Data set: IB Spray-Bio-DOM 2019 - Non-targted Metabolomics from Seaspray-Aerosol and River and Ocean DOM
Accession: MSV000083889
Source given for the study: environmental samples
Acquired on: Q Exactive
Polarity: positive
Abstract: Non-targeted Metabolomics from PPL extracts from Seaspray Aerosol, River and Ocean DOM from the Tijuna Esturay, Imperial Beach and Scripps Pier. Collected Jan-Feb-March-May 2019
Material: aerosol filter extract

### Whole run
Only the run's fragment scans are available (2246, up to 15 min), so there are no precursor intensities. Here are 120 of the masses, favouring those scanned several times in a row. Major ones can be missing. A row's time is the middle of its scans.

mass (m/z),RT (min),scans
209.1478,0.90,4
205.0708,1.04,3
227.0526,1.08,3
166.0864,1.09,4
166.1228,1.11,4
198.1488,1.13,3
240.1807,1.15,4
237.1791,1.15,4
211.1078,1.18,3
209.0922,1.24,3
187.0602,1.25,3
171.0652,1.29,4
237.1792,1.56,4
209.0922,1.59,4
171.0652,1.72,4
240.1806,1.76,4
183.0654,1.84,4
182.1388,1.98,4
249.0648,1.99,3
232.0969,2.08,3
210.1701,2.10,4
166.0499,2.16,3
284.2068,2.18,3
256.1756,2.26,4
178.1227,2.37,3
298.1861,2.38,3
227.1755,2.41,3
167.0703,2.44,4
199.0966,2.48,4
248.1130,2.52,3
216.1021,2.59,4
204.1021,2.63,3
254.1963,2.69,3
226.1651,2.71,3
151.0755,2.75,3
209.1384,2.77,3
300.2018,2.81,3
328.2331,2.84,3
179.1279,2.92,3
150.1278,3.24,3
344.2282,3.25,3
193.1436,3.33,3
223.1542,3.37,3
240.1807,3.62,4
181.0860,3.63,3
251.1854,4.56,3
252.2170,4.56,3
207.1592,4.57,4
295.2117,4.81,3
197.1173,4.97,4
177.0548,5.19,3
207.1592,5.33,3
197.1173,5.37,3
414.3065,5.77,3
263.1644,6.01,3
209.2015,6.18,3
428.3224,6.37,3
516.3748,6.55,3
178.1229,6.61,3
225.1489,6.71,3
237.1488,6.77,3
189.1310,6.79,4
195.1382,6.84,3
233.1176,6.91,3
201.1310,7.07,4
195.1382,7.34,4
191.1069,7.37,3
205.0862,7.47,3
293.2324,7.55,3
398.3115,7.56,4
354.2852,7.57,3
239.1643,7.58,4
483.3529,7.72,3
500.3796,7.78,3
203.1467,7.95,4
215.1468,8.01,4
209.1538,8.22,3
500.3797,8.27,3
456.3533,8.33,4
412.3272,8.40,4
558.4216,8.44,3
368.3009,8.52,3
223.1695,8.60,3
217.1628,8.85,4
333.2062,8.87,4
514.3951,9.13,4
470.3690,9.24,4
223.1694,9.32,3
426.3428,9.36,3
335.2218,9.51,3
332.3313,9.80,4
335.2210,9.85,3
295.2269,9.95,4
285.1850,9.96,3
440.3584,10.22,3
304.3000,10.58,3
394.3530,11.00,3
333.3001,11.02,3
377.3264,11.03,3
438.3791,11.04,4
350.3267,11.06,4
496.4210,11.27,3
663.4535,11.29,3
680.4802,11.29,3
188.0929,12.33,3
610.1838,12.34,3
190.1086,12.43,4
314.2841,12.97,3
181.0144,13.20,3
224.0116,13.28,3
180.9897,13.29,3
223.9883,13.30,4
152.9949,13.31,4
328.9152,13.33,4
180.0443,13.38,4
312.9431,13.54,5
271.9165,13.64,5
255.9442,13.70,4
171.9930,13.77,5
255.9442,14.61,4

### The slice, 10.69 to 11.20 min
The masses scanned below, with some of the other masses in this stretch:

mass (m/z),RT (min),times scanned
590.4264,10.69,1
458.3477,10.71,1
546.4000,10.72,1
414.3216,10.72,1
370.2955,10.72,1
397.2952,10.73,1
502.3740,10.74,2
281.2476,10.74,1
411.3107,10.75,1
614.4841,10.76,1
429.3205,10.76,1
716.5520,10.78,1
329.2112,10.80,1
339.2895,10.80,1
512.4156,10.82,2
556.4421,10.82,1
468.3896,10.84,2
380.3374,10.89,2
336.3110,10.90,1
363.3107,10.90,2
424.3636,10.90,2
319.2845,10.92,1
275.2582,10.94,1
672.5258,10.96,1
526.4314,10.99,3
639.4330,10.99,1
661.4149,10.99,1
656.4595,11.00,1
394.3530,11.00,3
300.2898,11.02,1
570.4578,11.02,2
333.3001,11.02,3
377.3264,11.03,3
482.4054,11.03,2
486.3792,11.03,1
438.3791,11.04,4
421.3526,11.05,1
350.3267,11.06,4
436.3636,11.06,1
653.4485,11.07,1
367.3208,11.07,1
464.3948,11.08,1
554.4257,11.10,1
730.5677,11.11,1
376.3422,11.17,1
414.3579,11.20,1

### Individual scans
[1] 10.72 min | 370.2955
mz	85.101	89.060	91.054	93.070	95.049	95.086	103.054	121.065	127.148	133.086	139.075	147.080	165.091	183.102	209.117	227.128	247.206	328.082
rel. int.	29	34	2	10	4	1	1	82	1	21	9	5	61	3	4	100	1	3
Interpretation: Ion C21H40NO4+, likely [M+NH4]+ of C21H36O4; structure open. Estimated probability 0.99.
Ranked candidates for C21H36O4 [M+NH4]+: CCCCCCC(C)(C)c1ccc(OCCOCCOCCO)cc1, p=29% | something else, p=71%
Annotated peaks: 227.128 C12H19O4+ | 165.091 C10H13O2+ | 147.080 C10H11O+ | 139.075 C8H11O2+ | 121.065 C8H9O+ | 95.049 C6H7O+ | 93.070 C7H9+ | 85.101 C6H13+

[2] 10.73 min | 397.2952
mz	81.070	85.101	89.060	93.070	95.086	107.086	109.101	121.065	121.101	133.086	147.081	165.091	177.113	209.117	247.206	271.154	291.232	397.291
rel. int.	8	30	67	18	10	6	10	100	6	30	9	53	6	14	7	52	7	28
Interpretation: Composition C23H41O5+; not identified further. Estimated probability 1.00.
Annotated peaks: 397.291 precursor | 291.232 C19H31O2+ | 271.154 C14H23O5+ | 247.206 C17H27O+ | 209.117 C12H17O3+ | 165.091 C10H13O2+ | 147.081 C10H11O+ | 121.065 C8H9O+ | 109.101 C8H13+ | 107.086 C8H11+ | 95.086 C7H11+ | 93.070 C7H9+ | 85.101 C6H13+ | 81.070 C6H9+

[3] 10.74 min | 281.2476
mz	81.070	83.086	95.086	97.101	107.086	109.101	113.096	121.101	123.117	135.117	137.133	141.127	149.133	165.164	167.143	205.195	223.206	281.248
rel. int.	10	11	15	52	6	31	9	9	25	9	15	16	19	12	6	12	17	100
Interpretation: Composition C18H33O2+; not identified further. Estimated probability 1.00. Likely class: Fatty Acyls.
Annotated peaks: 281.248 precursor | 223.206 C15H27O+ (C3H6O lost) | 205.195 C15H25+ (C3H8O2 lost) | 167.143 C11H19O+ | 165.164 C12H21+ | 149.133 C11H17+ | 141.127 C9H17O+ | 137.133 C10H17+ | 135.117 C10H15+ | 123.117 C9H15+ | 113.096 C7H13O+ | 109.101 C8H13+ | 107.086 C8H11+ | 97.101 C7H13+ | 95.086 C7H11+ | 83.086 C6H11+ | 81.070 C6H9+

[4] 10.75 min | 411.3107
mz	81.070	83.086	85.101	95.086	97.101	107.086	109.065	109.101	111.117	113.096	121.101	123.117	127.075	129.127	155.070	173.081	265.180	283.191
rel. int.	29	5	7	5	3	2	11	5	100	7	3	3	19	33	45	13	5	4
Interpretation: Composition C24H43O5+; not identified further. Estimated probability 0.91.
Annotated peaks: 283.191 C16H27O4+ | 265.180 C16H25O3+ | 173.081 C8H13O4+ | 155.070 C8H11O3+ | 129.127 C8H17O+ | 127.075 C7H11O2+ | 113.096 C7H13O+ | 111.117 C8H15+ | 109.101 C8H13+ | 109.065 C7H9O+ | 95.086 C7H11+ | 85.101 C6H13+ | 83.086 C6H11+ | 81.070 C6H9+

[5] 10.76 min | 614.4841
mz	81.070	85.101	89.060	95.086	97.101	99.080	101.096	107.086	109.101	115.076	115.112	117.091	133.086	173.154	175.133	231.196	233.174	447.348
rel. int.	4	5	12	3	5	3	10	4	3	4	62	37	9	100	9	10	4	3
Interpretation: Ion C31H68NO10+, likely [M+NH4]+ of C31H64O10; structure open. Estimated probability 0.96.
Ranked candidates for C31H64O10 [M+NH4]+: CCCCOCC(C)OCC(C)OCC(C)OCC(C)OCC(C)OCC(C)OCC(C)OCC(C)OCC(C)O, p=43% | CCCCOC(C)COC(C)COC(C)COC(C)COC(C)COC(C)COC(C)COC(C)COC(C)CO, p=14% | something else, p=43%
Annotated peaks: 231.196 C13H27O3+ | 175.133 C9H19O3+ | 173.154 C10H21O2+ | 133.086 C6H13O3+ | 117.091 C6H13O2+ | 115.112 C7H15O+ | 115.076 C6H11O2+ | 101.096 C6H13O+ | 97.101 C7H13+ | 89.060 C4H9O2+ | 85.101 C6H13+ | 81.070 C6H9+

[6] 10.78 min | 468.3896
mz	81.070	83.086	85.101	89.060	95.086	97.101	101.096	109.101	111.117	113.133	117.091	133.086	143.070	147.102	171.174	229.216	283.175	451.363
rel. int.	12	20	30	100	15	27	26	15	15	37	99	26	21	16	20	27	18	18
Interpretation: Ion C24H54NO7+, likely [M+NH4]+ of C24H50O7; structure open. Estimated probability 0.94. Likely class: Organooxygen compounds.
Ranked candidates for C24H50O7 [M+NH4]+: CCCCCCCCOCC(C)OCC(C)OCC(C)OCC(C)OCCOCCO (in silico), p=12% | Hexaethylene glycol monododecyl ether, CCCCCCCCCCCCOCCOCCOCCOCCOCCOCCO, p=4% | something else, p=84%
Annotated peaks: 451.363 C24H51O7+ (NH3 lost) | 283.175 C12H27O7+ | 229.216 C14H29O2+ | 171.174 C11H23O+ | 147.102 C7H15O3+ | 143.070 C7H11O3+ | 117.091 C6H13O2+ | 113.133 C8H17+ | 111.117 C8H15+ | 109.101 C8H13+ | 101.096 C6H13O+ | 97.101 C7H13+ | 95.086 C7H11+ | 85.101 C6H13+ | 83.086 C6H11+ | 81.070 C6H9+

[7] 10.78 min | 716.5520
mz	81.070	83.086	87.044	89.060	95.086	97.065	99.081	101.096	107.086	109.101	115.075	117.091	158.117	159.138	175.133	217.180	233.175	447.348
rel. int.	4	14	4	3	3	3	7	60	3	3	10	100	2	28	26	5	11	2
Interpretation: Ion C36H78NO12+, likely [M+NH4]+ of C36H74O12; structure open. Estimated probability 0.96.
Ranked candidates for C36H74O12 [M+NH4]+: CC(O)COC(C)COC(C)COC(C)COC(C)COC(C)COC(C)COC(C)COC(C)COC(C)COC(C)COC(C)C (in silico), p=10% | something else, p=90%
Annotated peaks: 233.175 C12H25O4+ | 217.180 C12H25O3+ | 175.133 C9H19O3+ | 159.138 C9H19O2+ | 117.091 C6H13O2+ | 115.075 C6H11O2+ | 101.096 C6H13O+ | 99.081 C6H11O+ | 83.086 C6H11+ | 81.070 C6H9+

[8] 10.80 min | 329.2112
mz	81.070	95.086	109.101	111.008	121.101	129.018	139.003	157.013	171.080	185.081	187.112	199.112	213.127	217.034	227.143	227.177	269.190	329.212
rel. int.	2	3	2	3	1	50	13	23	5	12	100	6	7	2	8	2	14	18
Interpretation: [M+H]+ of C21H28O3; a weak lead is methyl 7-oxodehydroabietate, COC(=O)C1(C)CCCC2(C)c3ccc(C(C)C)cc3C(=O)CC12 or something close to it. Estimated probability 0.51.
Ranked candidates for C21H28O3 [M+H]+: methyl 7-oxodehydroabietate, COC(=O)C1(C)CCCC2(C)c3ccc(C(C)C)cc3C(=O)CC12, p=33% | COC(=O)C1(C)CCCC2(C)c3cc(O)c(C(C)C)cc3C=CC12, p=8% | C=C(C)c1cc(O)cc2c1CCC1C(C)(C(=O)OC)CCCC21C, p=5% | Cc1c(C(C)C)ccc2c1C(=O)CC1C(C)(C(=O)O)CCCC21C, p=4% | something else, p=50%
Annotated peaks: 329.212 precursor | 269.190 C19H25O+ (C2H4O2 lost) | 227.143 C16H19O+ | 213.127 C15H17O+ | 199.112 C14H15O+ | 187.112 C13H15O+ | 171.080 C12H11O+

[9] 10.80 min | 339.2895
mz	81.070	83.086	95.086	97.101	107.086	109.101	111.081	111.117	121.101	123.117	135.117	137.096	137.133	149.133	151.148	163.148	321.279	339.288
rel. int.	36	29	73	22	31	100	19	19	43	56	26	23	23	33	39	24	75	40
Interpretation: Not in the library, but it fragments like FA 20:2 offset by +30.0106 = +CH2O. Ion C21H39O3+, neutral C21H38O3. The scaffold is a hypothesis.
Annotated peaks: 339.288 precursor | 321.279 C21H37O2+ (H2O lost) | 163.148 C12H19+ | 151.148 C11H19+ | 149.133 C11H17+ | 137.133 C10H17+ | 137.096 C9H13O+ | 135.117 C10H15+ | 123.117 C9H15+ | 111.117 C8H15+ | 111.081 C7H11O+ | 109.101 C8H13+ | 107.086 C8H11+ | 97.101 C7H13+ | 95.086 C7H11+ | 83.086 C6H11+ | 81.070 C6H9+

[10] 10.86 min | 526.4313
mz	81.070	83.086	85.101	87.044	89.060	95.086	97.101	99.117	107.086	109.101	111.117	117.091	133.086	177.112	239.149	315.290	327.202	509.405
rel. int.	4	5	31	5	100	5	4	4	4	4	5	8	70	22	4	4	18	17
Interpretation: Ion C27H60NO8+, likely [M+NH4]+ of C27H56O8; structure open. Estimated probability 0.94.
Ranked candidates for C27H56O8 [M+NH4]+: CCCCCCCCCCCCCOCCOCCOCCOCCOCCOCCOCCO, p=19% | CCCCCCCCCCCC(C)OCCOCCOCCOCCOCCOCCOCCO (in silico), p=10% | something else, p=71%
Annotated peaks: 509.405 C27H57O8+ (NH3 lost) | 327.202 C14H31O8+ | 117.091 C6H13O2+ | 111.117 C8H15+ | 109.101 C8H13+ | 97.101 C7H13+ | 95.086 C7H11+ | 87.044 C4H7O2+ | 85.101 C6H13+ | 83.086 C6H11+

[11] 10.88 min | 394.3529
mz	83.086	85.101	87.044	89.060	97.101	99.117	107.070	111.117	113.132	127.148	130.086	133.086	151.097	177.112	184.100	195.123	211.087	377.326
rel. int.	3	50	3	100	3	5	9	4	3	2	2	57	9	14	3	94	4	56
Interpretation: Ion C21H48NO5+, likely [M+NH4]+ of C21H44O5; structure open. Estimated probability 0.99.
Ranked candidates for C21H44O5 [M+NH4]+: 2-[2-[2-(2-tridecoxyethoxy)ethoxy]ethoxy]ethanol, CCCCCCCCCCCCCOCCOCCOCCOCCO, p=39% | 2-[2-[2-[2-(11-methyldodecoxy)ethoxy]ethoxy]ethoxy]ethanol, CC(C)CCCCCCCCCCOCCOCCOCCOCCO, p=11% | CCCCCCCCCC(C)CCOCCOCCOCCOCCO (in silico), p=3% | something else, p=47%
Annotated peaks: 377.326 C21H45O5+ (NH3 lost) | 195.123 C8H19O5+ | 151.097 C6H15O4+ | 107.070 C4H11O3+ | 99.117 C7H15+ | 85.101 C6H13+

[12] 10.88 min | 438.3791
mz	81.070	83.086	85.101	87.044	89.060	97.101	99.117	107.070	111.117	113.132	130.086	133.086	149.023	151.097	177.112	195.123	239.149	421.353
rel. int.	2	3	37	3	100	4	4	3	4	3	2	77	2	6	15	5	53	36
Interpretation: Ion C23H52NO6+, likely [M+NH4]+ of C23H48O6; structure open. Estimated probability 0.99. Likely class: Organooxygen compounds.
Annotated peaks: 421.353 C23H49O6+ (NH3 lost) | 239.149 C10H23O6+ | 195.123 C8H19O5+ | 151.097 C6H15O4+ | 111.117 C8H15+ | 99.117 C7H15+ | 85.101 C6H13+

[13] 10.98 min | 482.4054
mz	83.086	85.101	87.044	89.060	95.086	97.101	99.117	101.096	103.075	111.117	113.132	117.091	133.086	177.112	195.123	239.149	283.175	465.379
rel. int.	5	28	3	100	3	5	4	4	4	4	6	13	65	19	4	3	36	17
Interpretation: Ion C25H56NO7+, likely [M+NH4]+ of C25H52O7; structure open. Estimated probability 0.97.
Annotated peaks: 465.379 C25H53O7+ (NH3 lost) | 283.175 C12H27O7+ | 117.091 C6H13O2+ | 113.132 C8H17+ | 97.101 C7H13+ | 85.101 C6H13+ | 83.086 C6H11+

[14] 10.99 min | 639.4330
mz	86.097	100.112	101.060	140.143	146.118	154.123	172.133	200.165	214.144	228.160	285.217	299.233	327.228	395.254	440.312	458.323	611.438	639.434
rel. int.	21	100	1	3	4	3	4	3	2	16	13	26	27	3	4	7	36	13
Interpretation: Ion C33H59N4O8+, likely [M+H]+ of C33H58N4O8; structure open. Estimated probability 1.00.
Annotated peaks: 639.434 precursor | 611.438 C32H59N4O7+ (CO lost) | 458.323 C23H44N3O6+ | 440.312 C23H42N3O5+ | 327.228 C17H31N2O4+ | 299.233 C16H31N2O3+ | 285.217 C15H29N2O3+ | 228.160 C12H22NO3+ | 172.133 C9H18NO2+ | 146.118 C7H16NO2+ | 100.112 C6H14N+ | 86.097 C5H12N+

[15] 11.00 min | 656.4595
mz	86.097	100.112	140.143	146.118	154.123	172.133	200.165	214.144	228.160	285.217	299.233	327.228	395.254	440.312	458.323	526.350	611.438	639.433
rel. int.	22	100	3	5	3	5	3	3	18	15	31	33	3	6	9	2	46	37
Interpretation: Elutes with scan 14, and the two masses fit one molecule, C33H58N4O8, as [M+H]+ there and [M+NH4]+ here. So this ion is probably C33H62N5O8+.
Ranked candidates for C33H58N4O8 [M+NH4]+: CC(C)CC1NC(=O)C(C(C)C)NC(=O)CC(C)COC(=O)C(CC(C)C)N(C)C(=O)C(C(C)C)NC(=O)C(C(C)C)OC1=O, p=16% | Sporidesmolide-I, CC(C)CC1N=C(O)C(C(C)C)N=C(O)C(C(C)C)OC(=O)C(CC(C)C)N(C)C(=O)C(C(C)C)N=C(O)C(C(C)C)OC1=O, p=7% | something else, p=77%
Annotated peaks: 639.433 C33H59N4O8+ (NH3 lost) | 611.438 C32H59N4O7+ (CH3NO lost) | 458.323 C23H44N3O6+ | 440.312 C23H42N3O5+ | 327.228 C17H31N2O4+ | 299.233 C16H31N2O3+ | 285.217 C15H29N2O3+ | 228.160 C12H22NO3+ | 172.133 C9H18NO2+ | 146.118 C7H16NO2+ | 100.112 C6H14N+ | 86.097 C5H12N+

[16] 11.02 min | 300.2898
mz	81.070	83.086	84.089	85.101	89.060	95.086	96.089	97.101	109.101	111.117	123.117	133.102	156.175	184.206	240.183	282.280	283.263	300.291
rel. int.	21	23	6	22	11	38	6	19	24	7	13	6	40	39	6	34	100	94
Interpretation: [M+H]+ of C18H37NO2; probably Palmitoylethanolamide, CCCCCCCCCCCCCCCC(=O)NCCO or a near isomer. Estimated probability 0.87.
Ranked candidates for C18H37NO2 [M+H]+: Palmitoylethanolamide, CCCCCCCCCCCCCCCC(=O)NCCO, p=46% | 2-aminoethyl hexadecanoate, CCCCCCCCCCCCCCCC(=O)OCCN, p=4% | something else, p=50%
Annotated peaks: 300.291 precursor | 283.263 C18H35O2+ (NH3 lost) | 282.280 C18H36NO+ (H2O lost) | 184.206 C12H26N+ | 156.175 C10H22N+ | 133.102 C10H13+ | 123.117 C9H15+ | 111.117 C8H15+ | 109.101 C8H13+ | 97.101 C7H13+ | 95.086 C7H11+ | 85.101 C6H13+ | 83.086 C6H11+ | 81.070 C6H9+

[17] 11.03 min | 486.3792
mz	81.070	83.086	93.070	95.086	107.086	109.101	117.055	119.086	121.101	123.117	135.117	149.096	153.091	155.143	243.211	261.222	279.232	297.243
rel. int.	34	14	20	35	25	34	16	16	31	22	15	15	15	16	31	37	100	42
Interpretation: Ion formula probably C27H52NO6+. Estimated probability 0.78.
Annotated peaks: 297.243 C18H33O3+ | 279.232 C18H31O2+ | 261.222 C18H29O+ | 243.211 C18H27+ | 155.143 C10H19O+ | 153.091 C9H13O2+ | 149.096 C10H13O+ | 135.117 C10H15+ | 123.117 C9H15+ | 119.086 C9H11+ | 117.055 C5H9O3+ | 109.101 C8H13+ | 107.086 C8H11+ | 95.086 C7H11+ | 93.070 C7H9+ | 83.086 C6H11+ | 81.070 C6H9+

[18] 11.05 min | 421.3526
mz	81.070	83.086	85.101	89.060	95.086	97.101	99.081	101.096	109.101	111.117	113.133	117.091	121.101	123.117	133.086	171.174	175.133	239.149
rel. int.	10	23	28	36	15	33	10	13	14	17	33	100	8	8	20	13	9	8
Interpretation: Appears at about the same time as scan 12, and together they fit one molecule, C23H48O6, as [M+NH4]+ there and [M+H]+ here. That would make the ion C23H49O6+.
Ranked candidates for C23H48O6 [M+H]+: CCCCCCCCOC(C)COC(C)COC(C)COC(C)COC(C)CO, p=9% | CCCCCCCCOCC(C)OCC(C)OCC(C)OCC(C)OCC(C)O (in silico), p=9% | CCCCC(CC)COC(C)COC(C)COC(C)COC(C)COC(C)CO, p=3% | something else, p=79%
Annotated peaks: 239.149 C10H23O6+ | 175.133 C9H19O3+ | 171.174 C11H23O+ | 123.117 C9H15+ | 117.091 C6H13O2+ | 113.133 C8H17+ | 111.117 C8H15+ | 109.101 C8H13+ | 101.096 C6H13O+ | 99.081 C6H11O+ | 97.101 C7H13+ | 95.086 C7H11+ | 85.101 C6H13+ | 83.086 C6H11+ | 81.070 C6H9+

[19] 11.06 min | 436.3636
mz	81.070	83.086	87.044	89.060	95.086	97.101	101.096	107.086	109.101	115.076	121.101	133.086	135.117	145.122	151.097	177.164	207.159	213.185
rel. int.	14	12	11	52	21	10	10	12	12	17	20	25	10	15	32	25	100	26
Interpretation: Ion formula probably C23H50NO6+. Estimated probability 0.57.
Annotated peaks: 213.185 C13H25O2+ | 207.159 C10H23O4+ | 177.164 C13H21+ | 151.097 C6H15O4+ | 145.122 C8H17O2+ | 135.117 C10H15+ | 115.076 C6H11O2+ | 109.101 C8H13+ | 107.086 C8H11+ | 101.096 C6H13O+ | 97.101 C7H13+ | 95.086 C7H11+ | 87.044 C4H7O2+ | 83.086 C6H11+ | 81.070 C6H9+

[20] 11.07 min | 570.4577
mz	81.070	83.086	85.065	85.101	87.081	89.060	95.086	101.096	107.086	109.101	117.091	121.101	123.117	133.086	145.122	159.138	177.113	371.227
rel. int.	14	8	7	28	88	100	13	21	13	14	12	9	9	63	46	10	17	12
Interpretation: Ion C29H64NO9+, likely [M+NH4]+ of C29H60O9; structure open. Estimated probability 0.94.
Ranked candidates for C29H60O9 [M+NH4]+: CCCCCCCCCCCCCOCCOCCOCCOCCOCCOCCOCCOCCO, p=7% | CCCCCCCCCCCOCC(C)OCC(C)OCCOCCOCCOCCOCCOCCO, p=5% | CCCCCCCCCCOCC(C)OCC(C)OCC(C)OCCOCCOCCOCCOCCO (in silico), p=3% | something else, p=85%
Annotated peaks: 371.227 C16H35O9+ | 177.113 C8H17O4+ | 159.138 C9H19O2+ | 145.122 C8H17O2+ | 133.086 C6H13O3+ | 123.117 C9H15+ | 117.091 C6H13O2+ | 109.101 C8H13+ | 107.086 C8H11+ | 101.096 C6H13O+ | 95.086 C7H11+ | 89.060 C4H9O2+ | 87.081 C5H11O+ | 85.101 C6H13+ | 85.065 C5H9O+ | 83.086 C6H11+ | 81.070 C6H9+

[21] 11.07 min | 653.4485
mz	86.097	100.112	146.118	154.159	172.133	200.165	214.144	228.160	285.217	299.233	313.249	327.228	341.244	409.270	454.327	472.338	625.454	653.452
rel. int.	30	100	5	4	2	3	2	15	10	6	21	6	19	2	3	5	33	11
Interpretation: [M+H]+ of C34H60N4O8; a weak lead is Sporidesmolide II, CCC(C)C1N=C(O)C(C(C)C)OC(=O)C(CC(C)C)N(C)C(=O)C(C(C)C)N=C(O)C(C(C)C)OC(=O)C(CC(C)C)N=C1O or something close to it. Estimated probability 0.62.
Annotated peaks: 653.452 precursor | 625.454 C33H61N4O7+ (CO lost) | 472.338 C24H46N3O6+ | 341.244 C18H33N2O4+ | 327.228 C17H31N2O4+ | 313.249 C17H33N2O3+ | 299.233 C16H31N2O3+ | 285.217 C15H29N2O3+ | 228.160 C12H22NO3+ | 146.118 C7H16NO2+ | 100.112 C6H14N+ | 86.097 C5H12N+

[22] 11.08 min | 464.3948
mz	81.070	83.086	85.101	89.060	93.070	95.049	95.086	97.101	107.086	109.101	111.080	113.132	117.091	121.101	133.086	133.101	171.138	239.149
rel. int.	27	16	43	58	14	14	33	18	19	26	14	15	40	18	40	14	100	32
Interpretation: Ion formula probably C25H54NO6+. This ion alone may not settle the call. Estimated probability 0.81.
Annotated peaks: 239.149 C10H23O6+ | 171.138 C10H19O2+ | 133.101 C10H13+ | 117.091 C6H13O2+ | 113.132 C8H17+ | 111.080 C7H11O+ | 109.101 C8H13+ | 107.086 C8H11+ | 97.101 C7H13+ | 95.086 C7H11+ | 95.049 C6H7O+ | 93.070 C7H9+ | 85.101 C6H13+ | 83.086 C6H11+ | 81.070 C6H9+

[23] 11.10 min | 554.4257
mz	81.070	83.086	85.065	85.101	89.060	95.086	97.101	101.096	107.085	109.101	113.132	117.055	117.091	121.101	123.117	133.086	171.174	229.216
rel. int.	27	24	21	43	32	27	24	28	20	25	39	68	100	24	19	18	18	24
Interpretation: Ion C28H60NO9+, likely [M+NH4]+ of C28H56O9; structure open. Estimated probability 0.81.
Annotated peaks: 229.216 C14H29O2+ | 171.174 C11H23O+ | 133.086 C6H13O3+ | 123.117 C9H15+ | 117.091 C6H13O2+ | 117.055 C5H9O3+ | 113.132 C8H17+ | 109.101 C8H13+ | 107.085 C8H11+ | 101.096 C6H13O+ | 97.101 C7H13+ | 95.086 C7H11+ | 89.060 C4H9O2+ | 85.101 C6H13+ | 85.065 C5H9O+ | 83.086 C6H11+ | 81.070 C6H9+

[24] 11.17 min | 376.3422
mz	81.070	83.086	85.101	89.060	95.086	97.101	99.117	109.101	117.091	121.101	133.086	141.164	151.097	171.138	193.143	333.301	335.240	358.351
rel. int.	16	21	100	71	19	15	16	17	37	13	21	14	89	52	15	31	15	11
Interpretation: Ion formula probably C21H46NO4+. Estimated probability 0.82.
Annotated peaks: 333.301 C19H41O4+ (C2H5N lost) | 193.143 C9H21O4+ | 171.138 C10H19O2+ | 151.097 C6H15O4+ | 141.164 C10H21+ | 117.091 C6H13O2+ | 109.101 C8H13+ | 99.117 C7H15+ | 97.101 C7H13+ | 95.086 C7H11+ | 85.101 C6H13+ | 83.086 C6H11+ | 81.070 C6H9+

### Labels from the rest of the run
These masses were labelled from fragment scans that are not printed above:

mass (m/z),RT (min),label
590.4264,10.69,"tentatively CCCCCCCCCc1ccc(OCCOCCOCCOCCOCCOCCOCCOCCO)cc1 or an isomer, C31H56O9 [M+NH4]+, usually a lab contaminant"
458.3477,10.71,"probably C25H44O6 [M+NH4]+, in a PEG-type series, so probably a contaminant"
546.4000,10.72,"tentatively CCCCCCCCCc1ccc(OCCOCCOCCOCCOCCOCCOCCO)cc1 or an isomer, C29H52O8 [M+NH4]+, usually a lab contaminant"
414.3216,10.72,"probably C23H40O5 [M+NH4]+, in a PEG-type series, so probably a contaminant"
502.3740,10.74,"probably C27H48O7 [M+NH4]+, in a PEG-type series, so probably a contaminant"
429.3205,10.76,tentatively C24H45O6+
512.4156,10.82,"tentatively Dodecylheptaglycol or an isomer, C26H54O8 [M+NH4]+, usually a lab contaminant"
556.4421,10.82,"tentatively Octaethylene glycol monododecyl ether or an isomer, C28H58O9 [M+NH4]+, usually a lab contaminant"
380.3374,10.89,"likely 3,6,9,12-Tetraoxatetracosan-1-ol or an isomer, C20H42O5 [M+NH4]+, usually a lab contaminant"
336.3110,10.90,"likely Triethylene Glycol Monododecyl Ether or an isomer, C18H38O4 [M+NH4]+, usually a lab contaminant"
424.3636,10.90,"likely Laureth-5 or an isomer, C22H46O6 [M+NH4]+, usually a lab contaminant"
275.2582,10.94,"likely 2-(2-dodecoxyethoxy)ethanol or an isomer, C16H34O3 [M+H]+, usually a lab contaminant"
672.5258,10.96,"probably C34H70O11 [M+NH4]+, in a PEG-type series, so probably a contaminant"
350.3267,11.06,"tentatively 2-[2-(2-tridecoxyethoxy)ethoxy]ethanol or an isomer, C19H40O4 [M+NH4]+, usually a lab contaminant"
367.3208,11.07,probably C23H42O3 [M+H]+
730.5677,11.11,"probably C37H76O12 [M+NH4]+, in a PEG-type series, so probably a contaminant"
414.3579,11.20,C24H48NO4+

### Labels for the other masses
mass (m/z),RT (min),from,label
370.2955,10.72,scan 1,"probably C21H36O4 [M+NH4]+, in a PEG-type series, so probably a contaminant"
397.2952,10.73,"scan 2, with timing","probably [M+H]+ of the molecule that gives 414.3216 (C23H40O5), in a PEG-type series, so probably a contaminant"
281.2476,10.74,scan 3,C18H33O2+
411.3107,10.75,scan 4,C24H43O5+
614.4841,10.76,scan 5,"probably C31H64O10 [M+NH4]+, in a PEG-type series, so probably a contaminant"
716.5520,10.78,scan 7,"probably C36H74O12 [M+NH4]+, in a PEG-type series, so probably a contaminant"
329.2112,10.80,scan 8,"tentatively methyl 7-oxodehydroabietate or an isomer, C21H28O3 [M+H]+"
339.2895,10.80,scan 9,C21H39O3+
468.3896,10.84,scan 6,"probably C24H50O7 [M+NH4]+, in a PEG-type series, so probably a contaminant"
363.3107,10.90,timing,"probably [M+H]+ of the molecule that gives 380.3374 (likely 3,6,9,12-Tetraoxatetracosan-1-ol or an isomer), usually a lab contaminant"
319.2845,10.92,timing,"probably [M+H]+ of the molecule that gives 336.3110 (likely Triethylene Glycol Monododecyl Ether or an isomer), usually a lab contaminant"
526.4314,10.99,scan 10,"probably C27H56O8 [M+NH4]+, in a PEG-type series, so probably a contaminant"
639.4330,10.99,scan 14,probably C33H58N4O8 [M+H]+
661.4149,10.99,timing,probably [M+Na]+ of the molecule that gives 639.4330 (C33H58N4O8)
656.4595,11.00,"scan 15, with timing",probably [M+NH4]+ of the molecule that gives 639.4330 (C33H58N4O8)
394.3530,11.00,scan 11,"probably C21H44O5 [M+NH4]+, in a PEG-type series, so probably a contaminant"
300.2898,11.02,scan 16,"likely Palmitoylethanolamide or an isomer, C18H37NO2 [M+H]+"
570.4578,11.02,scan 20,"probably C29H60O9 [M+NH4]+, in a PEG-type series, so probably a contaminant"
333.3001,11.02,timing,"probably [M+H]+ of the molecule that gives 350.3267 (tentatively 2-[2-(2-tridecoxyethoxy)ethoxy]ethanol or an isomer), usually a lab contaminant"
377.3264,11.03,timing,"probably [M+H]+ of the molecule that gives 394.3530 (C21H44O5), in a PEG-type series, so probably a contaminant"
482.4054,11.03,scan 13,"probably C25H52O7 [M+NH4]+, in a PEG-type series, so probably a contaminant"
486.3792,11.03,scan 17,tentatively C27H52NO6+
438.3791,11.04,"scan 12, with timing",probably [M+NH4]+ of the molecule that gives 421.3526 (C23H48O6)
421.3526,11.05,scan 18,probably C23H48O6 [M+H]+
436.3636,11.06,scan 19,tentatively C23H50NO6+
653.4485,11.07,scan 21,"tentatively Sporidesmolide II or an isomer, C34H60N4O8 [M+H]+"
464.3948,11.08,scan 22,tentatively C25H54NO6+
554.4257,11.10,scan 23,probably C28H56O9 [M+NH4]+
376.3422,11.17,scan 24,tentatively C21H46NO4+

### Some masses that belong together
- At 10.72 min, 2 masses probably come from one molecule, C23H40O5, in a PEG-type series, so probably a contaminant: 414.3216 [M+NH4]+ and 397.2952 [M+H]+.
- At 10.89 min, 2 masses probably come from one molecule, likely 3,6,9,12-Tetraoxatetracosan-1-ol or an isomer (C20H42O5), usually a lab contaminant: 380.3374 [M+NH4]+ and 363.3107 [M+H]+.
- At 10.90 min, 2 masses probably come from one molecule, likely Triethylene Glycol Monododecyl Ether or an isomer (C18H38O4), usually a lab contaminant: 336.3110 [M+NH4]+ and 319.2845 [M+H]+.
- At 10.99 min, 3 masses probably come from one molecule, C33H58N4O8: 639.4330 [M+H]+, 661.4149 [M+Na]+ and 656.4595 [M+NH4]+.
- At 11.00 min, 2 masses probably come from one molecule, C21H44O5, in a PEG-type series, so probably a contaminant: 394.3530 [M+NH4]+ and 377.3264 [M+H]+.
- At 11.05 min, 2 masses probably come from one molecule, C23H48O6: 421.3526 [M+H]+ and 438.3791 [M+NH4]+.
- At 11.06 min, 2 masses probably come from one molecule, tentatively 2-[2-(2-tridecoxyethoxy)ethoxy]ethanol or an isomer (C19H40O4), usually a lab contaminant: 350.3267 [M+NH4]+ and 333.3001 [M+H]+.